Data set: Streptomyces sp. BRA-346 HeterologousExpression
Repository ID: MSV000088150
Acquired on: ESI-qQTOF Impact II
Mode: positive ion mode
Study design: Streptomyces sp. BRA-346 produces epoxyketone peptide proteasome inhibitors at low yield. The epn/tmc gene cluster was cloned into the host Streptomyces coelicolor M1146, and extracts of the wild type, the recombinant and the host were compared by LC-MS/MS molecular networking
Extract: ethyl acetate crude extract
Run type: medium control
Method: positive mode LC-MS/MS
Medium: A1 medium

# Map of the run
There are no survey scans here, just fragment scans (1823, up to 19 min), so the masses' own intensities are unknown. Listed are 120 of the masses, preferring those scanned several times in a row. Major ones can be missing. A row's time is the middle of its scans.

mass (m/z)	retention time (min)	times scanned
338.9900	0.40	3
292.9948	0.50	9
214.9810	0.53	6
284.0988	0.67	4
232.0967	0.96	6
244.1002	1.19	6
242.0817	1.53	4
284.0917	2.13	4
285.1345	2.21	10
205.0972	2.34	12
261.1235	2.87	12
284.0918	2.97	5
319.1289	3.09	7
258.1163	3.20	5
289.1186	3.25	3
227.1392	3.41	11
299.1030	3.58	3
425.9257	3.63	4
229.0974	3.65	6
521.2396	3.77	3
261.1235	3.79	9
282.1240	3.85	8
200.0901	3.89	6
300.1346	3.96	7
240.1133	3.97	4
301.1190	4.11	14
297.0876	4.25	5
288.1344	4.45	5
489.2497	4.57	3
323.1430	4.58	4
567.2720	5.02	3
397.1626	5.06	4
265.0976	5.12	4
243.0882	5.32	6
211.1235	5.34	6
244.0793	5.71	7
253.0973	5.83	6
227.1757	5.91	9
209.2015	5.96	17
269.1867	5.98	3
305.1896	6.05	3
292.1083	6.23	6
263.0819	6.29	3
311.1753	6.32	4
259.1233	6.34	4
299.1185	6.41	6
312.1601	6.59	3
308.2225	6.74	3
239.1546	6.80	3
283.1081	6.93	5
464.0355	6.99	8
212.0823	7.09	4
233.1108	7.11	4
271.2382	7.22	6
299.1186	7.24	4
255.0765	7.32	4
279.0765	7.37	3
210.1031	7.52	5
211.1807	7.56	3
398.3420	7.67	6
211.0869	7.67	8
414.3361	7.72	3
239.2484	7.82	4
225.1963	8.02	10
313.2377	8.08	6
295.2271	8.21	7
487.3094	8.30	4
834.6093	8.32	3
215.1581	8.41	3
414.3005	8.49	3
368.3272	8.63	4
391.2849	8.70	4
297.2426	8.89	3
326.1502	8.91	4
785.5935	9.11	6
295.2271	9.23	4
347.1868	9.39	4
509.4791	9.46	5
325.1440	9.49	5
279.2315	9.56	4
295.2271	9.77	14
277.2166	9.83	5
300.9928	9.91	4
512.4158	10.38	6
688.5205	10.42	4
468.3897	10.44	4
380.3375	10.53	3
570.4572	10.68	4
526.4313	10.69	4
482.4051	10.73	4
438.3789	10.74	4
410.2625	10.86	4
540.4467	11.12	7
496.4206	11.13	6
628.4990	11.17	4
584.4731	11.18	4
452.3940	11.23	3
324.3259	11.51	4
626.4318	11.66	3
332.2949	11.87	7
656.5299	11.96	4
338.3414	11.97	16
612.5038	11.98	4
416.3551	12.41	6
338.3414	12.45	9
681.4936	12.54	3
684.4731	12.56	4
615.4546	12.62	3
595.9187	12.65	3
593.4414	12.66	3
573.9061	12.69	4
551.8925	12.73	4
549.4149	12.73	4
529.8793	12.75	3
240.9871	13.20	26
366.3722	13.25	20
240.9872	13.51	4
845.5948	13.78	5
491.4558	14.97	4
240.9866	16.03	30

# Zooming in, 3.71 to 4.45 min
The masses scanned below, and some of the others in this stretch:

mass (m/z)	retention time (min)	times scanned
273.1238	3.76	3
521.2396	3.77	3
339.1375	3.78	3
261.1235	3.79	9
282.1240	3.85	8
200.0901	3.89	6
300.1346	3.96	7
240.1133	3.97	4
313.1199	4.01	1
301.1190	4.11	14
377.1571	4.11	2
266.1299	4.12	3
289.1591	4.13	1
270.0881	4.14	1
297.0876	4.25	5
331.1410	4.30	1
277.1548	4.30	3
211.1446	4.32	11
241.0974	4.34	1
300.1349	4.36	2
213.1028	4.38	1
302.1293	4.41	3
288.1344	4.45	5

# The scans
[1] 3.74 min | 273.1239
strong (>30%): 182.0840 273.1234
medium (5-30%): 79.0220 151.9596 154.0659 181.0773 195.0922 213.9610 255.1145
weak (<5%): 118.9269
Assigned product ions: 255.1145 C15H15N2O2+, 195.0922 C13H11N2+, 181.0773 C12H9N2+. Ion C15H17N2O3+, likely [M+H]+ of C15H16N2O3; structure open.
Possible structures for C15H16N2O3 [M+H]+ (probability): 4-(9H-Pyrido[3,4-b]indol-1-yl)-1,2,4-butanetriol, OCC(O)CC(O)c1nccc2c1[nH]c1ccccc12: 12%; OCC(O)C(O)Cc1nccc2c1[nH]c1ccccc12 (in silico): 7%; not listed: 81%

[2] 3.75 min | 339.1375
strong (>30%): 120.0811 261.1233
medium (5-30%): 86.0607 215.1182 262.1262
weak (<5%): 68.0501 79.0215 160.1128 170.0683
Small ions: 120.0811 C8H10N+, 86.0607 C4H8NO+. Commonly read as 120.0811 (phenylalanine immonium), though other structures fit.

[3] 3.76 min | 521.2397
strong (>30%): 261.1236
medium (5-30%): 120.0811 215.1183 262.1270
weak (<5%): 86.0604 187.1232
Ion formula C28H33N4O6+; adduct and structure open. Class: Carboxylic acids and derivatives.

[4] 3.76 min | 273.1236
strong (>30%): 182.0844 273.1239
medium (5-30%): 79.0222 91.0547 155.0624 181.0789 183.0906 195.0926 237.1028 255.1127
Neutral losses: 2 H2O to 237.1028. Ion C15H17N2O3+, likely [M+H]+ of C15H16N2O3; structure open. A better scan would help confirm this.
Possible structures for C15H16N2O3 [M+H]+ (probability): 4-(9H-Pyrido[3,4-b]indol-1-yl)-1,2,4-butanetriol, OCC(O)CC(O)c1nccc2c1[nH]c1ccccc12: 11%; OCC(O)C(O)Cc1nccc2c1[nH]c1ccccc12 (in silico): 7%; not listed: 82%

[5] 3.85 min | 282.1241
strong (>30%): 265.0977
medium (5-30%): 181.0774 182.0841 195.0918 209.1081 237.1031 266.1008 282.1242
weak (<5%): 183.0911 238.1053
Ion C16H16N3O2+, likely [M+H]+ of C16H15N3O2; structure open.

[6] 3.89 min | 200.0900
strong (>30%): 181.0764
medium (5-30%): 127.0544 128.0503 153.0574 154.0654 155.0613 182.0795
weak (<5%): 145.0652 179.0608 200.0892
No confident match or formula.

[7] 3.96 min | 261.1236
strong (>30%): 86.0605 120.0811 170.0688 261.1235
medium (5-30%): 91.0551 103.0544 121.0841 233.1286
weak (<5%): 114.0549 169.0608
Fragments: 120.0811 C8H10N+, 86.0605 C4H8NO+. Ion formula C14H17N2O3+; adduct and structure open. Class: Carboxylic acids and derivatives.

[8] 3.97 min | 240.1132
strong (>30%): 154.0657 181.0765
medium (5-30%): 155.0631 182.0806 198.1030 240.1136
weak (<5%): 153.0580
Fragment formulas: 198.1030 C12H12N3+, 181.0765 C12H9N2+, 154.0657 C11H8N+. Ion C14H14N3O+, likely [M+H]+ of C14H13N3O; structure open.
Possible structures for C14H13N3O [M+H]+ (probability): CC(=O)NCc1nccc2c1[nH]c1ccccc12 (in silico): 17%; N-[3-(5-cyano-1H-indol-3-yl)prop-2-enyl]acetamide, CC(=O)NCC=Cc1c[nH]c2ccc(C#N)cc12: 4%; not listed: 79%

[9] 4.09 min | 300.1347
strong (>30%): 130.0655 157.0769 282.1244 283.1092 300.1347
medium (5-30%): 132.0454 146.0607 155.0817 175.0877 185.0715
Ion formula C16H18N3O3+; adduct and structure open.

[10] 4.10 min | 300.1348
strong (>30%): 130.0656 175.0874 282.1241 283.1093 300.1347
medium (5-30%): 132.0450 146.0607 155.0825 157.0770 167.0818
Assigned ions: 283.1093 C16H15N2O3+, 282.1241 C16H16N3O2+, 175.0874 C10H11N2O+, 130.0656 C9H8N+. Ion formula C16H18N3O3+; adduct and structure open.

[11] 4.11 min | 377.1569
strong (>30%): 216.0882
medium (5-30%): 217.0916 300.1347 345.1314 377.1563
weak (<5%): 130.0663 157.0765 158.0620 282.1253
Ion C16H21N6O5+, likely [M+H]+ of C16H20N6O5; structure open.
Possible structures for C16H20N6O5 [M+H]+ (probability): COC(=O)NC(CCc1c(C)nc2n(C)c3nc[nH]c3c(=O)n12)C(=O)OC: 48%; not listed: 52%

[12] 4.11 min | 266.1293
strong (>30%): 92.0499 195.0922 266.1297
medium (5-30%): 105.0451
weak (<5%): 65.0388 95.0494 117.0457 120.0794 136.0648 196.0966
Assigned product ions: 195.0922 C13H11N2+, 117.0457 C7H5N2+, 105.0451 C6H5N2+, 95.0494 C6H7O+, 92.0499 C6H6N+, 65.0388 C5H5+. Tentative composition C16H16N3O+.

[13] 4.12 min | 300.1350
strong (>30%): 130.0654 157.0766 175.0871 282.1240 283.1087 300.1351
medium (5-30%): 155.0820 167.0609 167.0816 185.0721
Assigned product ions: 283.1087 C16H15N2O3+, 282.1240 C16H16N3O2+. Ion formula C16H18N3O3+; adduct and structure open.

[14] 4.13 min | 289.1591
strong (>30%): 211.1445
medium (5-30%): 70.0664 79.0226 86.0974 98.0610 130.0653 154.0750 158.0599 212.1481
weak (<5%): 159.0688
Small ions: 98.0610 C5H8NO+, 86.0974 C5H12N+.

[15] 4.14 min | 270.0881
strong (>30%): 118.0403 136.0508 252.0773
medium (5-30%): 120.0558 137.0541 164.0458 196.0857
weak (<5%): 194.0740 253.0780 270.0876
Level 4: C14H11N3O3 | [M+H]+.

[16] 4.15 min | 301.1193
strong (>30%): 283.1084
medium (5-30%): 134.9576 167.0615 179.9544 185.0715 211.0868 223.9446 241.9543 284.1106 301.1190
[M+H]+ of C16H16N2O4; best candidate, uncertain: 3,4,5-trihydroxy-1-(9H-pyrido[3,4-b]indol-1-yl)pentan-1-one, O=C(CC(O)C(O)CO)c1nccc2c1[nH]c1ccccc12. Class: Harmala alkaloids.
Possible structures for C16H16N2O4 [M+H]+ (probability): 3,4,5-trihydroxy-1-(9H-pyrido[3,4-b]indol-1-yl)pentan-1-one, O=C(CC(O)C(O)CO)c1nccc2c1[nH]c1ccccc12: 54%; not listed: 46%

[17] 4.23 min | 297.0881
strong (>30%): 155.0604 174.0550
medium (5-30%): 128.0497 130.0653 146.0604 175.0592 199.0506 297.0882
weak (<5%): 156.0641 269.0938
Small ions: 130.0653 C9H8N+, 128.0497 C9H6N+. Commonly read as 130.0653 (indole methylene), though other structures fit. Tentative formulas, best first: C16H13N2O4+, score 0.27.

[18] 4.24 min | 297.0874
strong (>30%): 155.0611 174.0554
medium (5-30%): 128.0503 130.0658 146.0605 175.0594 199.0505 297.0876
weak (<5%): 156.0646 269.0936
Formula C16H12N2O4 ([M+H]+), rings plus double bonds: 12. No structure assigned.

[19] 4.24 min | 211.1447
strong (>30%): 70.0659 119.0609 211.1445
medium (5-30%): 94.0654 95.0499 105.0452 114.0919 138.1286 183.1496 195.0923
Neutral losses: CO to 183.1496. Ion C11H19N2O2+, likely [M+H]+ of C11H18N2O2; structure open. Class: Carboxylic acids and derivatives.

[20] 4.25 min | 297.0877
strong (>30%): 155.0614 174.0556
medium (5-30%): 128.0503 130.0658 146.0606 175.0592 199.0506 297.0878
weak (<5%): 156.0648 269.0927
Small ions: 130.0658 C9H8N+, 128.0503 C9H6N+. Tentative formulas, best first: C16H13N2O4+, score 0.86. Top candidate: [M+H]+ of C16H12N2O4.

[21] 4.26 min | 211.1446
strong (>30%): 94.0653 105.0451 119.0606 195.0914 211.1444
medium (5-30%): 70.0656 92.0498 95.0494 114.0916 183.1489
Ion formula C11H19N2O2+; adduct and structure open.

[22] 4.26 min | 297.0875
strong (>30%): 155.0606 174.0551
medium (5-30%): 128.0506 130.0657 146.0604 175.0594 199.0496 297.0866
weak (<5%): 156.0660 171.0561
Tentative formulas, best first: C16H13N2O4+, score 0.88. Top candidate: [M+H]+ of C16H12N2O4. If C16H13N2O4+: fragment formulas: 174.0551 C10H8NO2+, 155.0606 C10H7N2+, 146.0604 C9H8NO+.

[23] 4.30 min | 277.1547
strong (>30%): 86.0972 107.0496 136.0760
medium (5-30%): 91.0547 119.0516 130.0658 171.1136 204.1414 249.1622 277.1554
Diagnostic: 136.0760 tyrosine immonium, 107.0496 hydroxybenzyl, 86.0972 leucine/isoleucine immonium. Level 2: Cyclo(Tyr-Leu) | C15H20N2O3 | [M+H]+ | CC(C)CC1NC(=O)C(Cc2ccc(O)cc2)NC1=O Isomers are not excluded. Belongs to Organic acids and derivatives / Carboxylic acids and derivatives.

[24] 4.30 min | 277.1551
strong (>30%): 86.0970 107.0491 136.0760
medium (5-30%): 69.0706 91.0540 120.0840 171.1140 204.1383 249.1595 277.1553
Fragment formulas: 136.0760 C8H10NO+, 86.0970 C5H12N+. Neutral formula C15H20N2O3 ([M+H]+); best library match Cyclo(Tyr-Leu), SMILES CC(C)CC1NC(=O)C(Cc2ccc(O)cc2)NC1=O. Isomers are not excluded. Compound class: Carboxylic acids and derivatives.

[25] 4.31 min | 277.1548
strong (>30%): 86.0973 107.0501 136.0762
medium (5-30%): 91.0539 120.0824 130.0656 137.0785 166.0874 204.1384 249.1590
Marker ions: 136.0762 tyrosine immonium, 107.0501 hydroxybenzyl, 86.0973 leucine/isoleucine immonium. Level 3: C15H20N2O3 | [M+H]+ | Cyclo(Tyr-Leu) or isomer | C1(Cc2ccc(O)cc2)NC(=O)C(CC(C)C)NC1=O. Class: Carboxylic acids and derivatives.

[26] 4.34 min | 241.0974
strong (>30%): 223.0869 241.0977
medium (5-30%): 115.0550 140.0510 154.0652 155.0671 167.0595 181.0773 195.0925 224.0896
Losses: H2O (water) to 223.0869. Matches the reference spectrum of 3-(9H-pyrido(3,4-b)indol-1-yl)propanoic acid. Formula C14H12N2O2, ion [M+H]+, structure O=C(O)CCc1nccc2c1[nH]c1ccccc12. Compound class: Alkaloids and derivatives / Harmala alkaloids.

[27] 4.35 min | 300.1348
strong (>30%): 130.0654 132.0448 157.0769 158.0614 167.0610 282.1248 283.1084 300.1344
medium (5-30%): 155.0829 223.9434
Ion C16H18N3O3+, likely [M+H]+ of C16H17N3O3; structure open.
Possible structures for C16H17N3O3 [M+H]+ (probability): O=C1C2CC3(O)c4ccccc4NC3N2C(=O)C2CCCN12: 39%; not listed: 61%

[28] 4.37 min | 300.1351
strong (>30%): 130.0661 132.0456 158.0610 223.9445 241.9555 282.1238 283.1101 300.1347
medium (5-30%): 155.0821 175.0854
Neutral losses: NH3 to 283.1101. Ion C16H18N3O3+, likely [M+H]+ of C16H17N3O3; structure open.
Possible structures for C16H17N3O3 [M+H]+ (probability): O=C1C2CC3(O)c4ccccc4NC3N2C(=O)C2CCCN12: 40%; not listed: 60%

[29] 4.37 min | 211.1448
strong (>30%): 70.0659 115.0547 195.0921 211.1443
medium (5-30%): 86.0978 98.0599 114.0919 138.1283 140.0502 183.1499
Neutral losses: CO to 183.1499. Ion formula C11H19N2O2+; adduct and structure open.

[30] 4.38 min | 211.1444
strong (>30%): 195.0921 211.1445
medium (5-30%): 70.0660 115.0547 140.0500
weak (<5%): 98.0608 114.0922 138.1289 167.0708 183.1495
Ion formula C11H19N2O2+; adduct and structure open. Some main peaks are unassigned, so the spectrum may be mixed.

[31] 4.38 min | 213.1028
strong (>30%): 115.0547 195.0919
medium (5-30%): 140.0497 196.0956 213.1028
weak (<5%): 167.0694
Fragment formulas: 195.0919 C13H11N2+, 140.0497 C10H6N+, 115.0547 C9H7+. Ion C13H13N2O+, likely [M+H]+ of C13H12N2O; structure open.
Possible structures for C13H12N2O [M+H]+ (probability): Cordysinin C, CC(O)c1nccc2c1[nH]c1ccccc12: 49%; 2-(9H-beta-Carbolin-1-yl)ethanol, OCCc1nccc2c1[nH]c1ccccc12: 7%; 2-(1H-perimidin-2-yl)ethanol, OCCC1=Nc2cccc3cccc(c23)N1: 6%; 1-(1H-perimidin-2-yl)ethanol, CC(O)C1=Nc2cccc3cccc(c23)N1: 5%; not listed: 33%

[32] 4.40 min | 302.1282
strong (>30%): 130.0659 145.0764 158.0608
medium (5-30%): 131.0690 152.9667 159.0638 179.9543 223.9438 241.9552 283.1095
Ion formula C19H16N3O+; adduct and structure open. Class: Quinolines and derivatives.

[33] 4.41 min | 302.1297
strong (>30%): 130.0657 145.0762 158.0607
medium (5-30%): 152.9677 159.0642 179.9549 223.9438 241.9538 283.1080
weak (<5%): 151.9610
Ion formula C19H16N3O+; adduct and structure open. Class: Quinolines and derivatives.

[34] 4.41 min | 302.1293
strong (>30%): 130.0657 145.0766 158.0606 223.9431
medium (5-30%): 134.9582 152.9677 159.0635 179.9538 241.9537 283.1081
Ion formula C19H16N3O+; adduct and structure open. Class: Quinolines and derivatives.

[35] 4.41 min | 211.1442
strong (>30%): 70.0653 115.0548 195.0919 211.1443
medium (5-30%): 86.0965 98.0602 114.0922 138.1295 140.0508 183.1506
Neutral losses: CO to 183.1506. Assigned product ions: 115.0548 C9H7+, 70.0653 C4H8N+. Ion formula C11H19N2O2+; adduct and structure open. Class: Carboxylic acids and derivatives.

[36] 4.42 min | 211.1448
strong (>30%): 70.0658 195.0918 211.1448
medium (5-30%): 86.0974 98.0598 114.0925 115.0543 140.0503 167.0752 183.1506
Ion formula C11H19N2O2+; adduct and structure open.

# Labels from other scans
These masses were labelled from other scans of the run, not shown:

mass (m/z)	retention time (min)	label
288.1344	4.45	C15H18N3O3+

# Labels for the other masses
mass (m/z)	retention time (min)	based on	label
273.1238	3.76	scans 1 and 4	probably C15H16N2O3 [M+H]+
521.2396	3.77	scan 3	C28H33N4O6+
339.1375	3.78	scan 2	unassigned
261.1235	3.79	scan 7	C14H17N2O3+
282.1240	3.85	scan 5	probably C16H15N3O2 [M+H]+
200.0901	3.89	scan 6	unassigned
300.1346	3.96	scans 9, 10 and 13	C16H18N3O3+
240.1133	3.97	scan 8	probably C14H13N3O [M+H]+
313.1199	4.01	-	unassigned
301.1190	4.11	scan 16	tentatively 3,4,5-trihydroxy-1-(9H-pyrido[3,4-b]indol-1-yl)pentan-1-one, C16H16N2O4 [M+H]+
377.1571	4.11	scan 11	probably C16H20N6O5 [M+H]+
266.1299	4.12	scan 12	tentatively C16H16N3O+
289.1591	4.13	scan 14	unassigned
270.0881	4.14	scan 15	probably C14H11N3O3 [M+H]+
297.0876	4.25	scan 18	probably C16H12N2O4 [M+H]+
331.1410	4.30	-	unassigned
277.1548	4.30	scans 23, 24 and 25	putatively Cyclo(Tyr-Leu) or an isomer, C15H20N2O3 [M+H]+
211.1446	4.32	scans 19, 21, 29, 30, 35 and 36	probably C11H18N2O2 [M+H]+
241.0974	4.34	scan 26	putatively 3-(9H-pyrido(3,4-b)indol-1-yl)propanoic acid, C14H12N2O2 [M+H]+
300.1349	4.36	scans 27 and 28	probably C16H17N3O3 [M+H]+
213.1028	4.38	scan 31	probably C13H12N2O [M+H]+
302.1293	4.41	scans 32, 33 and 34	C19H16N3O+